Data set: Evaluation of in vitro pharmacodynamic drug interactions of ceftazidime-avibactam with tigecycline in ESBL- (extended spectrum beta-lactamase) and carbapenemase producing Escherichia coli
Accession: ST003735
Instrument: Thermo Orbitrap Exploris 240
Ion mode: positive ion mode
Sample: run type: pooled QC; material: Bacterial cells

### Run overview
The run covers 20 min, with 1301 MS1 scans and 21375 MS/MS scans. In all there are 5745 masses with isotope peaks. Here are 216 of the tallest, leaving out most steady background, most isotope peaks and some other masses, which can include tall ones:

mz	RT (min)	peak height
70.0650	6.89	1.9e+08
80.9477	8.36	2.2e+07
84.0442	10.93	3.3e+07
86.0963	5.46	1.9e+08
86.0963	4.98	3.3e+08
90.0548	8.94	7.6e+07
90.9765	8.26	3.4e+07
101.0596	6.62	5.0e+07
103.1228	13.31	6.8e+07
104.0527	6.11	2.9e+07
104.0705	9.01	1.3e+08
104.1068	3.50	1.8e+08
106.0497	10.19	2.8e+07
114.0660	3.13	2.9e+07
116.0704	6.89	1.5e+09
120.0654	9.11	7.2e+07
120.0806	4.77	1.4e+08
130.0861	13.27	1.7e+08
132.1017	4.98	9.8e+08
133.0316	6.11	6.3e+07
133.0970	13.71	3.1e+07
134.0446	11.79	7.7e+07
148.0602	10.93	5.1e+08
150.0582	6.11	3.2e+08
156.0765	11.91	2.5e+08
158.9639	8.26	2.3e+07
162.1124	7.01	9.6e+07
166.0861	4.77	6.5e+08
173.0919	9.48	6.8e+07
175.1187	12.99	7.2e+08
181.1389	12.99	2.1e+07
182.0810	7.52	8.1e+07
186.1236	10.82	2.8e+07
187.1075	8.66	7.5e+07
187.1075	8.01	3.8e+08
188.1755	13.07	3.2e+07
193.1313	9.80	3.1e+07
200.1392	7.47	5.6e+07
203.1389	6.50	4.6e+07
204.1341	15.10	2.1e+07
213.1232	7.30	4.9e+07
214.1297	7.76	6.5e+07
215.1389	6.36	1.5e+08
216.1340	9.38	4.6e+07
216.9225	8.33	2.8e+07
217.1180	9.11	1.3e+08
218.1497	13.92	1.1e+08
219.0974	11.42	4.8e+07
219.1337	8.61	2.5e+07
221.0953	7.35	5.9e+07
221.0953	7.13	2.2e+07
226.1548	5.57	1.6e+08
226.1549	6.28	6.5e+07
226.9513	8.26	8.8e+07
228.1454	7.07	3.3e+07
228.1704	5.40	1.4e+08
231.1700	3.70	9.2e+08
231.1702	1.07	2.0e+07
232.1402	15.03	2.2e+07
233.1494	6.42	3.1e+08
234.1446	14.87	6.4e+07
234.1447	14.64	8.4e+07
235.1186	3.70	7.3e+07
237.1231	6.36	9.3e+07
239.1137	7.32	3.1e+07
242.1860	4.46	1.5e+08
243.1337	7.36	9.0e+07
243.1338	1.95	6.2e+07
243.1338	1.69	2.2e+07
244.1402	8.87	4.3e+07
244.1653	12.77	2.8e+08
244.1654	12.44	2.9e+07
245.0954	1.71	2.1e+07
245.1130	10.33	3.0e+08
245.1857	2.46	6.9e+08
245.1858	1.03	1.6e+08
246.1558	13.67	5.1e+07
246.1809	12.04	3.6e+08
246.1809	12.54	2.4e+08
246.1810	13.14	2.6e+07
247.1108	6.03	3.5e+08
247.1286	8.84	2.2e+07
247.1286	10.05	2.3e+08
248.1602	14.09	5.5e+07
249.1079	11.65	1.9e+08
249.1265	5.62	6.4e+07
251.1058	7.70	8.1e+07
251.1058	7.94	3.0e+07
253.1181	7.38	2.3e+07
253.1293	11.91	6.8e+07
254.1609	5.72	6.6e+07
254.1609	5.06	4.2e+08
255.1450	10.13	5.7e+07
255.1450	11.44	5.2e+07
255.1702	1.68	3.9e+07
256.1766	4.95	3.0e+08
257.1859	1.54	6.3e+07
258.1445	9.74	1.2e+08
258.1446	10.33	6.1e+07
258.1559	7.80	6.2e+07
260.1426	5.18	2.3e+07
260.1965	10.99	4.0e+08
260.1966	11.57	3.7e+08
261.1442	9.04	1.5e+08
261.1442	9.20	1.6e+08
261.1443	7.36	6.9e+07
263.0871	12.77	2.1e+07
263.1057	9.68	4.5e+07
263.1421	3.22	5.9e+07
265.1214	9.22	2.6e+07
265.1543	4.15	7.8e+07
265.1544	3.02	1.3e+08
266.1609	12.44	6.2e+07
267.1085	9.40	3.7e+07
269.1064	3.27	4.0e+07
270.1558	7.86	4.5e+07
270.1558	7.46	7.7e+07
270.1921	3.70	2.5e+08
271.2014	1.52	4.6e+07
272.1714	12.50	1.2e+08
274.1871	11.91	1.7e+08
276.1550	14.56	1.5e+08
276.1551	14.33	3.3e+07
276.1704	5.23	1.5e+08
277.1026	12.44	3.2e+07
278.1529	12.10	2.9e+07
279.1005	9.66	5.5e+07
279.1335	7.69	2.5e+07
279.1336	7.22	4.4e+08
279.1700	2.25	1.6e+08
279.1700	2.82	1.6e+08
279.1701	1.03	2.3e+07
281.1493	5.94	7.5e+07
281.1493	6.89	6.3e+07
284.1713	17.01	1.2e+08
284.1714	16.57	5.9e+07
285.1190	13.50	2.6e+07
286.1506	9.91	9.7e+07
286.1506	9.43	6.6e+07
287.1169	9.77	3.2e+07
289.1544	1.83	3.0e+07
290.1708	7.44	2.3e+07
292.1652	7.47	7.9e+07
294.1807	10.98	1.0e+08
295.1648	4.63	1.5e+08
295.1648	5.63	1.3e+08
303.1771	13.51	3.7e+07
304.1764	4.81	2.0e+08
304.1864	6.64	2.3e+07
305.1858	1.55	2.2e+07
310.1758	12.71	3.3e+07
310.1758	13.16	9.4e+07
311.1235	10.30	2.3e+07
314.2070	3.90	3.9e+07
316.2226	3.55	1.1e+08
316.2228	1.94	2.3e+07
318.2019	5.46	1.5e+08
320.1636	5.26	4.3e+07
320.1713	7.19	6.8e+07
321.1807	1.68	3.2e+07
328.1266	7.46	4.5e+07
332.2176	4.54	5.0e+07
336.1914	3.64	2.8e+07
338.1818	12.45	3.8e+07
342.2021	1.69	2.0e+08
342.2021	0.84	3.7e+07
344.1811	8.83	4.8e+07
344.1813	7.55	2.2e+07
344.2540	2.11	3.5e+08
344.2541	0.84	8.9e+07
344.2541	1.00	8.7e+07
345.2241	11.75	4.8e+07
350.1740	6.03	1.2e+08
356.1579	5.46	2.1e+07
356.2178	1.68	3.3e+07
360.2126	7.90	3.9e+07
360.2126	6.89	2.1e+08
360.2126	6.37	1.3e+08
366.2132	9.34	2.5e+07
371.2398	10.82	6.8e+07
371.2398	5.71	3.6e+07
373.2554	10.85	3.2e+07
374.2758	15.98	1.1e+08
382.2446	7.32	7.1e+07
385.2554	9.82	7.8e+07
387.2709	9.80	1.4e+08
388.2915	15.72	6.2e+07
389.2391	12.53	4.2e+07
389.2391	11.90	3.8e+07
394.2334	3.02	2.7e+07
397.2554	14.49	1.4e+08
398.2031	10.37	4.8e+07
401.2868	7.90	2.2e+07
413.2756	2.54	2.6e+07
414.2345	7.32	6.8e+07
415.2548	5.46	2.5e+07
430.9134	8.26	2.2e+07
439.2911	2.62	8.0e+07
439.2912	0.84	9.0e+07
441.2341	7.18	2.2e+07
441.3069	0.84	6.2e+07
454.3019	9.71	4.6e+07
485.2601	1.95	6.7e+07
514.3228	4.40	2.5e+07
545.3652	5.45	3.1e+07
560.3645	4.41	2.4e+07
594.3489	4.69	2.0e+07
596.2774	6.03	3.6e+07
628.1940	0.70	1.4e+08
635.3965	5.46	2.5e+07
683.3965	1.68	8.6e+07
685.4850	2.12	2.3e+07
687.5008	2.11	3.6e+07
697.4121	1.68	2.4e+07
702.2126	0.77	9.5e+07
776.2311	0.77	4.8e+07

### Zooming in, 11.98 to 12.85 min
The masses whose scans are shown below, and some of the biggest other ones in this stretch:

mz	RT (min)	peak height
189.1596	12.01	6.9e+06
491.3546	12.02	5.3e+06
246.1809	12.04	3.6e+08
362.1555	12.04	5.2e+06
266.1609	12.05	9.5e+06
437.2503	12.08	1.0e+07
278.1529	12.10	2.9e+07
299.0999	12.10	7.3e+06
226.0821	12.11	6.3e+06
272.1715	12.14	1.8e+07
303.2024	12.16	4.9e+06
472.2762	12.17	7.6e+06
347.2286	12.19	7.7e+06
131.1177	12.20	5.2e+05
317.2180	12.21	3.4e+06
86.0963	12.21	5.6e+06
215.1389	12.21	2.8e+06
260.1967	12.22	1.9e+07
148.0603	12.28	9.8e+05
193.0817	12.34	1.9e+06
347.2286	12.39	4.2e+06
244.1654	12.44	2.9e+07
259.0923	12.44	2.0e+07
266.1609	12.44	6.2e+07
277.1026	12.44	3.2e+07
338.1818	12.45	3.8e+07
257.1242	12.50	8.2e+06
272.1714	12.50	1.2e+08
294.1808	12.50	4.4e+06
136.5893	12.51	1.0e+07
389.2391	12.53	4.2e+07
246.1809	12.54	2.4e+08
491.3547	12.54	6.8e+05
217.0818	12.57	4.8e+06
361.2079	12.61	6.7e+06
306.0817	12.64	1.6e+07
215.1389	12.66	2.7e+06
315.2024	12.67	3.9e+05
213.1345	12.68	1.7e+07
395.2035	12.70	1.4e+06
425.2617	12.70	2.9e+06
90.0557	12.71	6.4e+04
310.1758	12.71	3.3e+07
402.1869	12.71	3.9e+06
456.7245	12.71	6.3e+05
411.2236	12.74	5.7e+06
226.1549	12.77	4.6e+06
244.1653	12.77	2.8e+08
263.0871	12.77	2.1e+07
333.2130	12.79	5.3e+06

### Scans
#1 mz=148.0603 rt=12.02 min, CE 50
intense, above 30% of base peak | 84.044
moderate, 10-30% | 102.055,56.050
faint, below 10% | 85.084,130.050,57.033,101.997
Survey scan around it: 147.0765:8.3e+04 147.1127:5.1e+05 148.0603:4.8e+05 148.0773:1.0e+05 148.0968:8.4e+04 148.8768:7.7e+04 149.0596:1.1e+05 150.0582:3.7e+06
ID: Peaks explained: 130.050 C5H8NO3+, 102.055 C4H8NO2+, 84.044 C4H6NO+, 57.033 C3H5O+, 56.050 C3H6N+. Ion formula C5H10NO4+; adduct and structure open. Estimated probability 1.00. Class: Carboxylic acids and derivatives.

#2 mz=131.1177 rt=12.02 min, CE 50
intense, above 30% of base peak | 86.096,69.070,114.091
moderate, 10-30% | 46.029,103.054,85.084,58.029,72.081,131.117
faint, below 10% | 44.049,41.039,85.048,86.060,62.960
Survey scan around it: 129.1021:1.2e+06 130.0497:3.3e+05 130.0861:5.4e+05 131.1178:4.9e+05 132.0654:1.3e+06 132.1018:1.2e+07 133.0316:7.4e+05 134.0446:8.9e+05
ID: Assigned product ions: 114.091 C6H12NO+, 86.096 C5H12N+, 69.070 C5H9+, 46.029 CH4NO+. Likely formula C6H14N2O ([M+H]+, ion C6H15N2O+). Estimated probability 0.97. Class: Carboxylic acids and derivatives.
Structure candidates for C6H14N2O [M+H]+, most likely first:
  N-(5-aminopentyl)formamide, NCCCCCNC=O, p=45%
  not listed, p=55%

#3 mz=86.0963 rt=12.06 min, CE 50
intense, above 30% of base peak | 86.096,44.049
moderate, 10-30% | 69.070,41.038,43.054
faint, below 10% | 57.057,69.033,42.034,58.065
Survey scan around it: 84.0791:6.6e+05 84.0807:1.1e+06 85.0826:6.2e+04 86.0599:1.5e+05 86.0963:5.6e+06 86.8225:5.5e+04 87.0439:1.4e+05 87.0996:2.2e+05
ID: Fragments: 69.070 C5H9+, 44.049 C2H6N+. Ion formula C5H12N+; adduct and structure open. May be an in-source fragment. Estimated probability 1.00.

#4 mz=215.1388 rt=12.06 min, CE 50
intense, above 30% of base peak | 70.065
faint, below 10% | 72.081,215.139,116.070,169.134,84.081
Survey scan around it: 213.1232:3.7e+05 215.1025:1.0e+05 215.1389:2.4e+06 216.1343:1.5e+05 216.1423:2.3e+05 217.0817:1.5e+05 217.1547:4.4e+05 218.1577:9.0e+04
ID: Diagnostic: 72.081 valine immonium, 70.065 pyrrolinium (proline/pyrrolidine immonium). [M+H]+, C10H18N2O3, CC(C)C(NC(=O)C1CCCN1)C(=O)O, H-Pro-Val-OH [level 2]

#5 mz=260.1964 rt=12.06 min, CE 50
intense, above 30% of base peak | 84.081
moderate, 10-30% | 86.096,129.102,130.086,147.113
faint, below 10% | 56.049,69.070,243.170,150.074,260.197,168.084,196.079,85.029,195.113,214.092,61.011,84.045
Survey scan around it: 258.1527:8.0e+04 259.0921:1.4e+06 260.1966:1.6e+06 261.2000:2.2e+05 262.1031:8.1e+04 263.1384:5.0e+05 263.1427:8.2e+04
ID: Marker ions: 86.096 leucine/isoleucine immonium. [M+H]+, C12H25N3O3, CC(C)CC(NC(=O)C(N)CCCCN)C(=O)O, H-Lys-Leu-OH [level 2] Alternative with the same formula: isoleucyl-lysine (CCC(C)C(N)C(=O)NC(CCCCN)C(=O)O).

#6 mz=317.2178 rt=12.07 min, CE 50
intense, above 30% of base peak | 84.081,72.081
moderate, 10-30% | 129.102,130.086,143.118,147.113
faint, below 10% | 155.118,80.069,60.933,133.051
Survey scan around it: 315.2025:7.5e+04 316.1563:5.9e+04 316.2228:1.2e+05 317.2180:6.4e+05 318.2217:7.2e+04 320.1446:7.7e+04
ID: Assigned ions: 130.086 C6H12NO2+, 129.102 C6H13N2O+, 84.081 C5H10N+, 72.081 C4H10N+. Likely formula C14H28N4O4 ([M+H]+, ion C14H29N4O4+). Estimated probability 1.00. Class: Polypeptides.
Structure candidates for C14H28N4O4 [M+H]+, most likely first:
  alanylvalyllysine, CC(N)C(=O)NC(C(=O)NC(CCCCN)C(=O)O)C(C)C, p=15%
  not listed, p=85%

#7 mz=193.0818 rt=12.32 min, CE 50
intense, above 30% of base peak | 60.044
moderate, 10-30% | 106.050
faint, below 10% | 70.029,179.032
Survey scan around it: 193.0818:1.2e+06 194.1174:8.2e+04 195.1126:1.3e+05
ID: Likely formula C6H12N2O5 ([M+H]+, ion C6H13N2O5+). Estimated probability 0.99. Class: Carboxylic acids and derivatives.
Structure candidates for C6H12N2O5 [M+H]+, most likely first:
  H-ser-ser-oh, NC(CO)C(=O)NC(CO)C(=O)O, p=45%
  not listed, p=55%

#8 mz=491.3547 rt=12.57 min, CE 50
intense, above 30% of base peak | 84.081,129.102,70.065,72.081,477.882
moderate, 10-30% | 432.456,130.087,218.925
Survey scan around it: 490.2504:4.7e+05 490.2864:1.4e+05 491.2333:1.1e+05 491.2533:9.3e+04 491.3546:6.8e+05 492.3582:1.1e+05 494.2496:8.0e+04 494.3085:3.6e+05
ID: Likely formula C11H23N3O3 ([2M+H]+, ion C22H47N6O6+). Another ion of the same compound would help confirm this. Estimated probability 0.91.

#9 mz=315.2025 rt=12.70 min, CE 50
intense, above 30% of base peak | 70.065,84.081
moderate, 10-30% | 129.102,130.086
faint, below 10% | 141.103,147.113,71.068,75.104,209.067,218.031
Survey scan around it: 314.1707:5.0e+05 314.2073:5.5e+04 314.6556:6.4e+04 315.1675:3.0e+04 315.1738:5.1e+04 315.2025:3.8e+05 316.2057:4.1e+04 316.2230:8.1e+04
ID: Diagnostic: 70.065 pyrrolinium (proline/pyrrolidine immonium). Formula C14H26N4O4, ion [M+H]+. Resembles alanylprolyllysine (CC(N)C(=O)N1CCCC1C(=O)NC(CCCCN)C(=O)O) but not peak for peak; possibly an isomer. Class: Organic Polymers / Polypeptides.

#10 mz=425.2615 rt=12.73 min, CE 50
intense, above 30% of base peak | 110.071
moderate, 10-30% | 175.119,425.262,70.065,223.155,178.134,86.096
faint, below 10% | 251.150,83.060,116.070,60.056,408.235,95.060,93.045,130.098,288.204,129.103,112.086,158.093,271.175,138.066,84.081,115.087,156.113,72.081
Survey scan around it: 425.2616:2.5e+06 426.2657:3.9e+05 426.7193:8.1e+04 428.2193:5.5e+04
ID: [M+H]+ of C18H32N8O4; a weak lead is CC(C)CC(NC(=O)C(N)Cc1cnc[nH]1)C(=O)NC(CCCN=C(N)N)C(=O)O or something close to it. Estimated probability 0.53. Class: Polypeptides.
Structure candidates for C18H32N8O4 [M+H]+, most likely first:
  CC(C)CC(NC(=O)C(N)Cc1cnc[nH]1)C(=O)NC(CCCN=C(N)N)C(=O)O, p=17%
  histidylisoleucylarginine, CCC(C)C(NC(=O)C(N)Cc1cnc[nH]1)C(=O)NC(CCCN=C(N)N)C(=O)O, p=11%
  not listed, p=72%

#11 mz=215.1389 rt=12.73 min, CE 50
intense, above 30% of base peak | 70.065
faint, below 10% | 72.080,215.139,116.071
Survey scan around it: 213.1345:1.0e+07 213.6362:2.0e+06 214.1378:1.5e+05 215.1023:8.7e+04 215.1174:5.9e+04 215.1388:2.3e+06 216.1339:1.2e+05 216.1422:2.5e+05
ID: [M+H]+ of C10H18N2O3; probably H-Pro-Val-OH, CC(C)C(NC(=O)C1CCCN1)C(=O)O or a near isomer. Estimated probability 0.78.

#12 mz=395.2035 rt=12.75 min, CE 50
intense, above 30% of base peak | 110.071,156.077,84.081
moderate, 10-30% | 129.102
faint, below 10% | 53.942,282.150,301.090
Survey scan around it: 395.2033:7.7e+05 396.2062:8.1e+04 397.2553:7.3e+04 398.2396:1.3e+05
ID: Assigned product ions: 156.077 C6H10N3O2+, 110.071 C5H8N3+, 84.081 C5H10N+. Likely formula C17H28N6O6 ([M+H-H2O]+, ion C17H27N6O5+). Estimated probability 0.83.
Structure candidates for C17H26N6O5 [M+H]+, most likely first:
  NCCCCC(NC(=O)C1CCC(=O)N1)C(=O)NC(Cc1cnc[nH]1)C(=O)O (in silico), p=9%
  PyroGlu-His-Lys, NCCCCC(NC(=O)C(Cc1cnc[nH]1)NC(=O)C1CCC(=O)N1)C(=O)O, p=3%
  not listed, p=88%

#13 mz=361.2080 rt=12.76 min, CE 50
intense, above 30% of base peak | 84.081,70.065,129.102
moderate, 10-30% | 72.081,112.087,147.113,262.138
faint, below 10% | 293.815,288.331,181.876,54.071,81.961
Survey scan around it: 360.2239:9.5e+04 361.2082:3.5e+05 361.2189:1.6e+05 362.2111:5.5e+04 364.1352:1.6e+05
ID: Peaks explained: 129.102 C6H13N2O+, 84.081 C5H10N+, 72.081 C4H10N+, 70.065 C4H8N+. [M+H]+ of C15H28N4O6; a weak lead is Lys-Val-Asp, CC(C)C(NC(=O)C(N)CCCCN)C(=O)NC(CC(=O)O)C(=O)O or something close to it. Estimated probability 0.52.
Structure candidates for C15H28N4O6 [M+H]+, most likely first:
  Lys-Val-Asp, CC(C)C(NC(=O)C(N)CCCCN)C(=O)NC(CC(=O)O)C(=O)O, p=44%
  not listed, p=56%

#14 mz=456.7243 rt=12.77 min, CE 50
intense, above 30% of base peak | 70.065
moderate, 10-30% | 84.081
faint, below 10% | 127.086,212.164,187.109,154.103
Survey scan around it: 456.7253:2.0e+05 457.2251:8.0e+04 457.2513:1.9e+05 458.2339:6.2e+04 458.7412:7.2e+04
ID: Low-mass fragments fit 84.081 C5H10N+, 70.065 C4H8N+. Commonly read as 84.081 (lysine or pipecolate immonium), 70.065 (proline immonium), though other structures fit.

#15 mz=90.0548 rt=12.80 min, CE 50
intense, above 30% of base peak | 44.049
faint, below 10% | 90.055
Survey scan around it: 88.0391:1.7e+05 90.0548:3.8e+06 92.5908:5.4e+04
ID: Likely formula C3H7NO2 ([M+H]+, ion C3H8NO2+). This scan alone may not settle the call. Estimated probability 0.78.
Structure candidates for C3H7NO2 [M+H]+, most likely first:
  Sarcosine, CNCC(=O)O, p=33%
  not listed, p=67%

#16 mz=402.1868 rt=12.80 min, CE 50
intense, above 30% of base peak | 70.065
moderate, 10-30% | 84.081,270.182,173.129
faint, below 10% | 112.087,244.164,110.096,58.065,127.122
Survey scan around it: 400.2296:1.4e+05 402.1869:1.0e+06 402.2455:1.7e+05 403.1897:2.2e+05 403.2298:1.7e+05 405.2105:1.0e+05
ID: Tentative formulas, best first: C17H28N3O8+ 0.89. The first would be C17H27N3O8 as [M+H]+. Assuming C17H28N3O8+: fragment formulas: 173.129 C8H17N2O2+, 84.081 C5H10N+, 70.065 C4H8N+.

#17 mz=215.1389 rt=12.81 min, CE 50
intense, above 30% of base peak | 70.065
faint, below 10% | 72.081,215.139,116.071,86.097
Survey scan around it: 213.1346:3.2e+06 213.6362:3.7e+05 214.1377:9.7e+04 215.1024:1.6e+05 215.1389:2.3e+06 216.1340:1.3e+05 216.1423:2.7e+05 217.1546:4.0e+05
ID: [M+H]+ of C10H18N2O3; probably H-Pro-Val-OH, CC(C)C(NC(=O)C1CCCN1)C(=O)O or a near isomer. Estimated probability 0.78. Class: Carboxylic acids and derivatives.

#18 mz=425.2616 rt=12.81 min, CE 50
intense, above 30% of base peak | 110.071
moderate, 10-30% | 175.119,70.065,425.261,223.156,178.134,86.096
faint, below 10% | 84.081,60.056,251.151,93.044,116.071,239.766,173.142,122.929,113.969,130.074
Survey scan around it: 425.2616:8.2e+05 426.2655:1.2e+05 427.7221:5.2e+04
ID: Fragment formulas: 175.119 C6H15N4O2+, 110.071 C5H8N3+. [M+H]+ of C18H32N8O4; a weak lead is CC(C)CC(NC(=O)C(N)Cc1cnc[nH]1)C(=O)NC(CCCN=C(N)N)C(=O)O or something close to it. Estimated probability 0.52. Class: Polypeptides.
Structure candidates for C18H32N8O4 [M+H]+, most likely first:
  CC(C)CC(NC(=O)C(N)Cc1cnc[nH]1)C(=O)NC(CCCN=C(N)N)C(=O)O, p=16%
  histidylisoleucylarginine, CCC(C)C(NC(=O)C(N)Cc1cnc[nH]1)C(=O)NC(CCCN=C(N)N)C(=O)O, p=11%
  not listed, p=73%

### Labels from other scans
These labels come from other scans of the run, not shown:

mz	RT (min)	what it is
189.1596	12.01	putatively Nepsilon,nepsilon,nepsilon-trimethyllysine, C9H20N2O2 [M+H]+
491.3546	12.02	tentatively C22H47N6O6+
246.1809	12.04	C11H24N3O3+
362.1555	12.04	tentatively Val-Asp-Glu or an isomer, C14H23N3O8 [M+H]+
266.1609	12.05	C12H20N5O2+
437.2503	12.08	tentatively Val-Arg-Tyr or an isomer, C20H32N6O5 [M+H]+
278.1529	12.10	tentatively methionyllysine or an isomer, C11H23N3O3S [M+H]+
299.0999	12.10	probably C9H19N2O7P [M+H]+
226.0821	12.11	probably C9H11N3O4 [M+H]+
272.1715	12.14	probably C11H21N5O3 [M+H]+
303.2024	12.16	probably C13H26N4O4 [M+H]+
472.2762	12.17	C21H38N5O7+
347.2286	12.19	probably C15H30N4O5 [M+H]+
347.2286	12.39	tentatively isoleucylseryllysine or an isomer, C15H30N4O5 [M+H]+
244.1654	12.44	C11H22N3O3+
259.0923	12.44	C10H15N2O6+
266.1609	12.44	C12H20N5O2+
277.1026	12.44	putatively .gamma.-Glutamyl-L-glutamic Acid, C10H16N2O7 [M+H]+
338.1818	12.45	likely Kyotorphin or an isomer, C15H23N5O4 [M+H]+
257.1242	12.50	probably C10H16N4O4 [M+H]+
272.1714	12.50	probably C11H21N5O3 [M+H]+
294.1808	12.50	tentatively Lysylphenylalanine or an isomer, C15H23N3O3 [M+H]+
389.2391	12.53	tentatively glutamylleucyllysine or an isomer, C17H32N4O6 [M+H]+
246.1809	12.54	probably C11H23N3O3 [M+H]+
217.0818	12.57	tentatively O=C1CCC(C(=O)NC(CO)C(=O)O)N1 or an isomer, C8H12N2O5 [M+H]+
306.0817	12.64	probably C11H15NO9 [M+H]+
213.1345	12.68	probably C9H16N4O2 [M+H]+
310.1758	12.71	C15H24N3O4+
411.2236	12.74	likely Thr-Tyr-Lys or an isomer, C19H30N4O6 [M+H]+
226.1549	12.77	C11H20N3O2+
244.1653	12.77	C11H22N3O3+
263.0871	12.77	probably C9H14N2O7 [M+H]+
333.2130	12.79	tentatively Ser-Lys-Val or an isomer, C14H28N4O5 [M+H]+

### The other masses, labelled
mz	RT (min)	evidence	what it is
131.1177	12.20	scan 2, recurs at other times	probably C6H14N2O [M+H]+ (perhaps background, or a peak's tail)
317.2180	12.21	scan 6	probably C14H28N4O4 [M+H]+
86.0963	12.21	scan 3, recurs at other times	C5H12N+ (perhaps background, or a peak's tail)
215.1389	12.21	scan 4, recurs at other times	putatively H-Pro-Val-OH, C10H18N2O3 [M+H]+ (perhaps background, or a peak's tail)
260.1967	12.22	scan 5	putatively H-Lys-Leu-OH or an isomer, C12H25N3O3 [M+H]+
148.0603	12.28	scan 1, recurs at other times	C5H10NO4+ (perhaps background, or a peak's tail)
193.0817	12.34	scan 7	probably C6H12N2O5 [M+H]+
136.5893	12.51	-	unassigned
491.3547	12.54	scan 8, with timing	probably [2M+H]+ of the molecule that gives 246.1809 (C11H23N3O3)
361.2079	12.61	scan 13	tentatively Lys-Val-Asp or an isomer, C15H28N4O6 [M+H]+
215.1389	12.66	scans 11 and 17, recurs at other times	likely H-Pro-Val-OH or an isomer, C10H18N2O3 [M+H]+ (perhaps background, or a peak's tail)
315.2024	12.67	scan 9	tentatively alanylprolyllysine or an isomer, C14H26N4O4 [M+H]+
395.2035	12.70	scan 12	probably C17H28N6O6 [M+H-H2O]+
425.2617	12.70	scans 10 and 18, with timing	tentatively CC(C)CC(NC(=O)C(N)Cc1cnc[nH]1)C(=O)NC(CCCN=C(N)N)C(=O)O or an isomer, C18H32N8O4 [M+H]+, though it may just be [2M+H]+ of the molecule that gives 213.1345 (C9H16N4O2)
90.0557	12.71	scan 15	probably C3H7NO2 [M+H]+
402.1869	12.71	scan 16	unassigned
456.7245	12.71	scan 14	unassigned

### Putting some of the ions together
- At 12.54 min, 2 masses probably come from one molecule, C11H23N3O3: 246.1809 [M+H]+ and 491.3547 [2M+H]+.